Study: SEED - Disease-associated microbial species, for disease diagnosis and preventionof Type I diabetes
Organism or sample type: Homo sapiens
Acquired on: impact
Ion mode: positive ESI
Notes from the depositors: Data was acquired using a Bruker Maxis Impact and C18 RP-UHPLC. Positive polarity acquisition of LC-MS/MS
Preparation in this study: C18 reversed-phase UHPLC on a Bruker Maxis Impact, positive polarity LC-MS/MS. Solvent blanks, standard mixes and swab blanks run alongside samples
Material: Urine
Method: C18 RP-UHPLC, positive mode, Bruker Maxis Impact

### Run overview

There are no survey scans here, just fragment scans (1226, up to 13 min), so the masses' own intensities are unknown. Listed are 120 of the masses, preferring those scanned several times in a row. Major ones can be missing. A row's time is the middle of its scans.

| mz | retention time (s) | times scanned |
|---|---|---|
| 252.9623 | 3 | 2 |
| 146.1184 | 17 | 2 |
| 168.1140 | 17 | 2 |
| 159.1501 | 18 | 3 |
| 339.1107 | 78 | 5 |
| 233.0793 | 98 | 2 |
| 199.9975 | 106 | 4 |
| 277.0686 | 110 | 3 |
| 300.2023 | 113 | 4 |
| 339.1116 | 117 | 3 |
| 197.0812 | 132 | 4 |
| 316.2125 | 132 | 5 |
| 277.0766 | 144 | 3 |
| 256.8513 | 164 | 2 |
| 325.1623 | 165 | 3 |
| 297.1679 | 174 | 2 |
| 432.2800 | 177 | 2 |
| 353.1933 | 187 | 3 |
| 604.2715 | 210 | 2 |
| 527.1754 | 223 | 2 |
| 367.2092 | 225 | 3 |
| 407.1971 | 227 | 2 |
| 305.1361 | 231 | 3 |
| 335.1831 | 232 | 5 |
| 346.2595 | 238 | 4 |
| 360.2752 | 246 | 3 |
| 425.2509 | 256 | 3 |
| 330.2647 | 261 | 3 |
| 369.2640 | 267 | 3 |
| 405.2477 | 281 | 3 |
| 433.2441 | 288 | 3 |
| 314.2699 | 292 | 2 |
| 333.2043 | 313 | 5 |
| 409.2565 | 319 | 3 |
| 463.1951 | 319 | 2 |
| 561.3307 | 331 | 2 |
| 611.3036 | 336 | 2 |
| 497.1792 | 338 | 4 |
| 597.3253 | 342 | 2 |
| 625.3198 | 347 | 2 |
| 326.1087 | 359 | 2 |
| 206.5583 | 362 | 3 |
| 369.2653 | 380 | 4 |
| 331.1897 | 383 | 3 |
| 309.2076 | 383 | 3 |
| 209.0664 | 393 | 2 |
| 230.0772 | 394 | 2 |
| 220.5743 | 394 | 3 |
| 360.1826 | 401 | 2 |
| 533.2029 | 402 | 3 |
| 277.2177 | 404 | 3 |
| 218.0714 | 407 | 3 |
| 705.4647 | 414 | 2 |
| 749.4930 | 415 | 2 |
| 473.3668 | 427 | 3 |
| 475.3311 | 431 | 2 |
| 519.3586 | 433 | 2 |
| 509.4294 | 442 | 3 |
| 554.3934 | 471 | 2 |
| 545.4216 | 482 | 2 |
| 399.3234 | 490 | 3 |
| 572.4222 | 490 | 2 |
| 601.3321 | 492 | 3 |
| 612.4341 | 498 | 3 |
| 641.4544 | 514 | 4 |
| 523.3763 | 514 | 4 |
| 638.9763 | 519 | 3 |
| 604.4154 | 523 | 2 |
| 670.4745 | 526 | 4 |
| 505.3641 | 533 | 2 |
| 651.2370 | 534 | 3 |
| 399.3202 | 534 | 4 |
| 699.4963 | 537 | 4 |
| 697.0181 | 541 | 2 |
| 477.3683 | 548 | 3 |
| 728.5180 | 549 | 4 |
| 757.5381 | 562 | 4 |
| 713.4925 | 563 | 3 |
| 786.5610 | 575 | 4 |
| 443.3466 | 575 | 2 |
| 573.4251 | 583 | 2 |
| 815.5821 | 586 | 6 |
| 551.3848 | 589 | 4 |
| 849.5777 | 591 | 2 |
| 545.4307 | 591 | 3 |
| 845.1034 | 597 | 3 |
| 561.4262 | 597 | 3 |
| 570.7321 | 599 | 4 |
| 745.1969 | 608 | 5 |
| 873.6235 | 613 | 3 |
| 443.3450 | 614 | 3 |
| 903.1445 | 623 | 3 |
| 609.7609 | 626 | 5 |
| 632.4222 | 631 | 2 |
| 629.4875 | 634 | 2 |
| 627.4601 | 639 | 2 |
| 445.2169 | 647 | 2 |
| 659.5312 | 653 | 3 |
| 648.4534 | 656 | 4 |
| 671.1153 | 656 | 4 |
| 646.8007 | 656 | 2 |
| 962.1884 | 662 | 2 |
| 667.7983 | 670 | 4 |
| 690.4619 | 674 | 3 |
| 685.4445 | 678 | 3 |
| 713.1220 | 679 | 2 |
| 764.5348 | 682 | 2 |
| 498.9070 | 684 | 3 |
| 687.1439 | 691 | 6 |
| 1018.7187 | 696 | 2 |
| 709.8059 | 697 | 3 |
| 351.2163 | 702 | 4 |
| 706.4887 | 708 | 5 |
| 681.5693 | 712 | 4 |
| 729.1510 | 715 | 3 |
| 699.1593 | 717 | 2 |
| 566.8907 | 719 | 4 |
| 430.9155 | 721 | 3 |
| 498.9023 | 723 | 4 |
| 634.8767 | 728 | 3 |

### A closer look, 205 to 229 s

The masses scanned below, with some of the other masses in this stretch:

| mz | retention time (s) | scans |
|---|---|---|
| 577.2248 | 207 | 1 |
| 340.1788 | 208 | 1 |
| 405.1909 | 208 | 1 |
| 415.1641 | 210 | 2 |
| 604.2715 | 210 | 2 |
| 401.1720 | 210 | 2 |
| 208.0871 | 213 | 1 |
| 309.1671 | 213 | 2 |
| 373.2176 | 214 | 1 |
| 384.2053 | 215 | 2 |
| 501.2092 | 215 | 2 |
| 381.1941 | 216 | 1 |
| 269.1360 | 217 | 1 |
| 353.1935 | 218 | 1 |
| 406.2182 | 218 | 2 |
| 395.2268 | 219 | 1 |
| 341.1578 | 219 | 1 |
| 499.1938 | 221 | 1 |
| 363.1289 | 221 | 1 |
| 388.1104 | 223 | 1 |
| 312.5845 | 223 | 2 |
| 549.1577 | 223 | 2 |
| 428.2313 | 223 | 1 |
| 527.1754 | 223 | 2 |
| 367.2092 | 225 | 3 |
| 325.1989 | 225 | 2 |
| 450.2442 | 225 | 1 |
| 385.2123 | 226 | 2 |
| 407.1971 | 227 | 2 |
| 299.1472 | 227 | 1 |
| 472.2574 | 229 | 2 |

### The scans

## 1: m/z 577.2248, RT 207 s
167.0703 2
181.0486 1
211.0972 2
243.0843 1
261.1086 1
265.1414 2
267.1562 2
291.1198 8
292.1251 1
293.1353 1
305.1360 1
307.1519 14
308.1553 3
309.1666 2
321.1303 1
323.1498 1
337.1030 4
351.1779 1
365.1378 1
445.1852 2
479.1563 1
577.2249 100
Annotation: Ranked ion formulas (unconfirmed): C27H38NaO12+ 0.10. Precursor loses C5H8O4 to 445.1852.

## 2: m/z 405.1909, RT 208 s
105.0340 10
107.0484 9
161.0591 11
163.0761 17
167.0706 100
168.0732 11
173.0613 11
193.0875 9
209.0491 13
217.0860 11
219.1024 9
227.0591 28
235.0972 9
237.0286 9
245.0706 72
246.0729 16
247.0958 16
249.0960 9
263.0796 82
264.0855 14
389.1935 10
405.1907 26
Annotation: Ion formula C22H29O7+; adduct and structure open. A better scan would help confirm this.

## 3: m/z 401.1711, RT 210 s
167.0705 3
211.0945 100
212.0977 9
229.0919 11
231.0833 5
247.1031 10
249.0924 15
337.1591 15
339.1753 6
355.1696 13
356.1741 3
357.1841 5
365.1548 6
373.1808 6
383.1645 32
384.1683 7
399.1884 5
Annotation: Ranked ion formulas (unconfirmed): C16H30N2NaO6S+ 0.24.

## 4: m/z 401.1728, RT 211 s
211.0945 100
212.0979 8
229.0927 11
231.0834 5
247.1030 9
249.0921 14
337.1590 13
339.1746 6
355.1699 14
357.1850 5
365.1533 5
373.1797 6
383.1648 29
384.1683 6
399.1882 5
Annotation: Ranked ion formulas (unconfirmed): C18H29N2O6S+ 0.14. Precursor loses H2O to 383.1648, CH2O2 to 355.1699, CH2O2 + H2O to 337.1590.

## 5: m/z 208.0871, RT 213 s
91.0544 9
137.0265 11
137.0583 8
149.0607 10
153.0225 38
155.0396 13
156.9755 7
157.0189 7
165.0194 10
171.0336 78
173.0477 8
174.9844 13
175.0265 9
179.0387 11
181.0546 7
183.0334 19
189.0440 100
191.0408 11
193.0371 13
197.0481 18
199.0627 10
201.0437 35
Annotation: No confident match or formula.

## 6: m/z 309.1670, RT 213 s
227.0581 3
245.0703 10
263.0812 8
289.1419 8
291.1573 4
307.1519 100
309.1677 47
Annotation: Likely formula C15H26O5 ([M+Na]+, ion C15H26NaO5+).

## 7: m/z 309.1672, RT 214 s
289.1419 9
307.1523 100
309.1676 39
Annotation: Likely formula C15H26O5 ([M+Na]+, ion C15H26NaO5+).

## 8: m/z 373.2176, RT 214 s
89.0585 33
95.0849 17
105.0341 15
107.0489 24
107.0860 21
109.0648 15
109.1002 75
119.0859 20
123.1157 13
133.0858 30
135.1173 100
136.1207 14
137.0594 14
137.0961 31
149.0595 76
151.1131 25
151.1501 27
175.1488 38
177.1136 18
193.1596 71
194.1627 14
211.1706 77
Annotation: By mass alone: 151.1501 C11H19+, 89.0585 C4H9O2+.

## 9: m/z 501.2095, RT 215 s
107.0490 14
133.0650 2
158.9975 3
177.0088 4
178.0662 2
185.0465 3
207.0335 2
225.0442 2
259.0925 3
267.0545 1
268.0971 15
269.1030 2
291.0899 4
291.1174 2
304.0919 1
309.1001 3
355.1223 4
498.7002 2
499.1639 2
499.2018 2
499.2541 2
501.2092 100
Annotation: Reads as calcium adduct ion (CaC18H39NO12+).

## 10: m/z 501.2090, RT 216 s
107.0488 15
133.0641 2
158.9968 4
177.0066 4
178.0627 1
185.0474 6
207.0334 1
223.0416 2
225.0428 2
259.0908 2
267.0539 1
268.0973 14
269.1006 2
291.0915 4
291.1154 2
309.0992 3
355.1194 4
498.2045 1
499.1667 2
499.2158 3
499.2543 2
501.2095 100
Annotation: Likely formula C25H34O9 ([M+Na]+, ion C25H34NaO9+).
Ranked candidates for C25H34O9 [M+Na]+: OCC1OC(OC(CCc2ccc(O)cc2)CC(O)CCc2ccc(O)cc2)C(O)C(O)C1O: 51%; other: 49%
Fragment ions: m/z 309.0992 C15H17O7+ (loss of C10H17NaO2); m/z 355.1194 C18H20NaO6+ (loss of C7H14O3); m/z 501.2095 C25H34NaO9+ (precursor)

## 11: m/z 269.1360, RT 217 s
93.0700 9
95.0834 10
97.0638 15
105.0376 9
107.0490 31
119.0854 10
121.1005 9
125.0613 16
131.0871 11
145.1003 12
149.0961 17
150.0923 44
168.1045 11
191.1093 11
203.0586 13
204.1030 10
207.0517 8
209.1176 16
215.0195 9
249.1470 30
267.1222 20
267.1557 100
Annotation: Ion formula C12H22NaO5+; adduct and structure open. This ion alone may not settle the call. Some main peaks are unassigned, so the spectrum may be mixed.

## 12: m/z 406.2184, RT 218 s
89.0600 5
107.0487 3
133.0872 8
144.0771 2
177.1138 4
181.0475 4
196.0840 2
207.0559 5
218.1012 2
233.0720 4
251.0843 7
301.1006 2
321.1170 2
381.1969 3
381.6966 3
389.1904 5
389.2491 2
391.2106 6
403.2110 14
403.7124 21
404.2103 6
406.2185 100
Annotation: Precursor loses NH3 to 389.1904. By mass alone: 89.0600 C4H9O2+.

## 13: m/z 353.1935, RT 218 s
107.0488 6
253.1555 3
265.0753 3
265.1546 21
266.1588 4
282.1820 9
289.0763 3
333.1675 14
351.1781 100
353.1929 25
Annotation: Ranked ion formulas (unconfirmed): C14H29N2O8+ 0.33.

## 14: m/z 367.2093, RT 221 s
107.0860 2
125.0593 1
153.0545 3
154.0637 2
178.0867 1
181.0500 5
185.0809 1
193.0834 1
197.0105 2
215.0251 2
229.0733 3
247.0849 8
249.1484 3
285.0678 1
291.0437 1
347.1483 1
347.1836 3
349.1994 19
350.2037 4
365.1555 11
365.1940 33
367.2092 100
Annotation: Ion formula probably C18H32NaO6+. A better scan would help confirm this.

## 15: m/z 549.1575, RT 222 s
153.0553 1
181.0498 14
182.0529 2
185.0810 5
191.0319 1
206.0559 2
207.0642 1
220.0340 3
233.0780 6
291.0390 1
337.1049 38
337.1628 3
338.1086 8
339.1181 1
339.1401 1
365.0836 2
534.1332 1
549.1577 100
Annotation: [M+Na]+ of C24H30O13; a weak lead is COc1cc(C(=O)OCC2OC(Oc3cc(OC)c(OC)c(OC)c3)C(O)C(O)C2O)cc(OC)c1O or something close to it. Class: Tannins. This ion alone may not settle the call.
Fragment ions: m/z 181.0498 C9H9O4+; m/z 185.0810 C9H13O4+; m/z 233.0780 C11H14NaO4+; m/z 337.1049 C18H18NaO5+; m/z 549.1577 C24H30NaO13+ (precursor)

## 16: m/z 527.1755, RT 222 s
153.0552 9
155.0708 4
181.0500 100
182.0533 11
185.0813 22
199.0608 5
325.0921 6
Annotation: Appears at about the same time as scan 15, and the two masses fit one molecule, C24H30O13, as [M+Na]+ there and [M+H]+ here. [M+H]+ of C24H30O13; a weak lead is COc1cc(C(=O)OCC2OC(Oc3cc(OC)c(OC)c(OC)c3)C(O)C(O)C2O)cc(OC)c1O or something close to it. Class: Tannins.
Ranked candidates for C24H30O13 [M+H]+: COc1cc(C(=O)OCC2OC(Oc3cc(OC)c(OC)c(OC)c3)C(O)C(O)C2O)cc(OC)c1O: 12%; COc1cc(OC)c(OC2OC(COC(=O)c3cc(OC)c(O)c(OC)c3)C(O)C(O)C2O)c(OC)c1 (in silico): 4%; other: 84%
Fragment ions: m/z 153.0552 C8H9O3+; m/z 181.0500 C9H9O4+; m/z 185.0813 C9H13O4+; m/z 199.0608 C9H11O5+; m/z 325.0921 C15H17O8+

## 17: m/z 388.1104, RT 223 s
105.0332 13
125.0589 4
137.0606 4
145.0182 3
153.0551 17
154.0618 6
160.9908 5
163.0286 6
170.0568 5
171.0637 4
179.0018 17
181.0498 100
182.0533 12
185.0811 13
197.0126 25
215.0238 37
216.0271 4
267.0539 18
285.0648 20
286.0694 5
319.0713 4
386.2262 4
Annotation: Ranked ion formulas (unconfirmed): C19H16F2N3O4+ 0.08.

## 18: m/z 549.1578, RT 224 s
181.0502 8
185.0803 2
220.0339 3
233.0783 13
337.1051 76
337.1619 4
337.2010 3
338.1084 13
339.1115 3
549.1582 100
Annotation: [M+Na]+ of C24H30O13; a weak lead is COc1cc(C(=O)OCC2OC(Oc3cc(OC)c(OC)c(OC)c3)C(O)C(O)C2O)cc(OC)c1O or something close to it. Class: Tannins. This ion alone may not settle the call.
Fragment ions: m/z 181.0502 C9H9O4+; m/z 233.0783 C11H14NaO4+; m/z 337.1051 C18H18NaO5+; m/z 549.1582 C24H30NaO13+ (precursor)

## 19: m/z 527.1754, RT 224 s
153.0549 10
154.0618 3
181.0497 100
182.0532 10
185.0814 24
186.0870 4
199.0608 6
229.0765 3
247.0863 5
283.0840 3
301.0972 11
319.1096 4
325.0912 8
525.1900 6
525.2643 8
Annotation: Appears at about the same time as scan 15, and together they fit one molecule, C24H30O13, as [M+Na]+ there and [M+H]+ here. [M+H]+ of C24H30O13; a weak lead is COc1cc(C(=O)OCC2OC(Oc3cc(OC)c(OC)c(OC)c3)C(O)C(O)C2O)cc(OC)c1O or something close to it. Class: Tannins.
Ranked candidates for C24H30O13 [M+H]+: COc1cc(C(=O)OCC2OC(Oc3cc(OC)c(OC)c(OC)c3)C(O)C(O)C2O)cc(OC)c1O: 12%; COc1cc(OC)c(OC2OC(COC(=O)c3cc(OC)c(O)c(OC)c3)C(O)C(O)C2O)c(OC)c1 (in silico): 4%; other: 84%
Fragment ions: m/z 153.0549 C8H9O3+; m/z 181.0497 C9H9O4+; m/z 185.0814 C9H13O4+; m/z 199.0608 C9H11O5+; m/z 325.0912 C15H17O8+

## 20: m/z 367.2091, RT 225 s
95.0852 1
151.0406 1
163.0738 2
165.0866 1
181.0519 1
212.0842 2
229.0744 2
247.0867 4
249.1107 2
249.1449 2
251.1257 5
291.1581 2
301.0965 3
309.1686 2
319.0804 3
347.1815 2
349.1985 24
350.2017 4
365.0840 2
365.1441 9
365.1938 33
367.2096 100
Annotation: Ion formula probably C18H32NaO6+. A better scan would help confirm this.

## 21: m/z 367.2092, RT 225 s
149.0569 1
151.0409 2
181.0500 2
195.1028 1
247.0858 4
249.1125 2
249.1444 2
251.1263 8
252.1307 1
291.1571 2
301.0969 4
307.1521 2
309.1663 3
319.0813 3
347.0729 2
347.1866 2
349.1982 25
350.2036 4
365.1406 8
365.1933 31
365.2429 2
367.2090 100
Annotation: Ion formula probably C18H32NaO6+. A better scan would help confirm this.

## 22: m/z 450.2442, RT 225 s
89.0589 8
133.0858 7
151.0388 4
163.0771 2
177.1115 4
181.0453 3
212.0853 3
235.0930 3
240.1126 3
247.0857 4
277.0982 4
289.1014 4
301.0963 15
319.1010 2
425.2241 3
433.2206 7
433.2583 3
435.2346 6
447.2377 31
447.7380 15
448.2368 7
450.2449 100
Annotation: Precursor loses NH3 to 433.2206. By mass alone: 89.0589 C4H9O2+.

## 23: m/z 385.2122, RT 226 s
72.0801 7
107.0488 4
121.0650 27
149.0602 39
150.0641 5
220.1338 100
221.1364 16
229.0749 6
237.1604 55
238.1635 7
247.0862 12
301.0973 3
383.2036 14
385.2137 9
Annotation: Ion formula C22H29N2O4+; adduct and structure open.
Fragment ions: m/z 72.0801 C4H10N+; m/z 121.0650 C8H9O+; m/z 149.0602 C9H9O2+; m/z 220.1338 C13H18NO2+ (loss of C9H11NO2); m/z 237.1604 C13H21N2O2+ (loss of C9H8O2); m/z 385.2137 C22H29N2O4+ (precursor)

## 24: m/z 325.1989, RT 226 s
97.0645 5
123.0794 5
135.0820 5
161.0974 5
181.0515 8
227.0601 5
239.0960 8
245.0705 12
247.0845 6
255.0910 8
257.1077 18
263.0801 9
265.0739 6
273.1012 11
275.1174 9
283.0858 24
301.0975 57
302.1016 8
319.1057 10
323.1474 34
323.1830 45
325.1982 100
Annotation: Reads as metal adduct ion.

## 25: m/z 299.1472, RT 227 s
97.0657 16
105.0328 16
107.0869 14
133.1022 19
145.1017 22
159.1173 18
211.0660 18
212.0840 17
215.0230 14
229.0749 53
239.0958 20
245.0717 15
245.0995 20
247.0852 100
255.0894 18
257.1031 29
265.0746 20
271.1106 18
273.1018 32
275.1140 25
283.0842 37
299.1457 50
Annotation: By mass alone: 107.0869 C8H11+.

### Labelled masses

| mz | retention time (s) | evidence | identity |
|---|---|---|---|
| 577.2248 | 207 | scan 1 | unlabelled |
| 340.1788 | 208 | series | probably a PEG-type polymer or detergent, one of a series with steps of C2H4O |
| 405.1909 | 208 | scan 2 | probably C22H29O7+ |
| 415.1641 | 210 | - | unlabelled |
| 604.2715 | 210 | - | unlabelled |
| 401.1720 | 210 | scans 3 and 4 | unlabelled |
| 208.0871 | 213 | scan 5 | unlabelled |
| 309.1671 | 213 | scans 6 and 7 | probably C15H26O5 [M+Na]+ |
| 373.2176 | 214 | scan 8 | unlabelled |
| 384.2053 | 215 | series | probably a PEG-type polymer or detergent, one of a series with steps of C2H4O |
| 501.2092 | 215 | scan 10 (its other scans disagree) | probably C25H34O9 [M+Na]+ |
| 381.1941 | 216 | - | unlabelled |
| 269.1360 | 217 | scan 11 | probably C12H22NaO5+ (the spectrum may be mixed) |
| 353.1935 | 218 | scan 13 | unlabelled |
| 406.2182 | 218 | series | probably a PEG-type polymer or detergent, one of a series with steps of C2H4O |
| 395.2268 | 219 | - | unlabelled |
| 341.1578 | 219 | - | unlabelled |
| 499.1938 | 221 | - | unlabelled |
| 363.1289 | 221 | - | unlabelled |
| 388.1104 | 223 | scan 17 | unlabelled |
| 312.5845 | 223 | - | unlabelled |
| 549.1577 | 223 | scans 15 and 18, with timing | probably [M+Na]+ of the molecule that gives 527.1754 (C24H30O13) |
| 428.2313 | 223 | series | probably a PEG-type polymer or detergent, one of a series with steps of C2H4O |
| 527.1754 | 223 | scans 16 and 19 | tentatively COc1cc(C(=O)OCC2OC(Oc3cc(OC)c(OC)c(OC)c3)C(O)C(O)C2O)cc(OC)c1O or an isomer, C24H30O13 [M+H]+ |
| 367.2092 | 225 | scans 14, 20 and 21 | tentatively C18H32NaO6+ |
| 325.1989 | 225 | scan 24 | probably a metal adduct ion |
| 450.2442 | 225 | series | probably a PEG-type polymer or detergent, one of a series with steps of C2H4O |
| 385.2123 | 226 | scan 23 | C22H29N2O4+ |
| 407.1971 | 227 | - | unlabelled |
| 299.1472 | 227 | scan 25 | unlabelled |
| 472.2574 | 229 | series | probably a PEG-type polymer or detergent, one of a series with steps of C2H4O |

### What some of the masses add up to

- At 223 s, 2 masses probably come from one molecule, tentatively COc1cc(C(=O)OCC2OC(Oc3cc(OC)c(OC)c(OC)c3)C(O)C(O)C2O)cc(OC)c1O or an isomer (C24H30O13): 527.1754 [M+H]+ and 549.1577 [M+Na]+.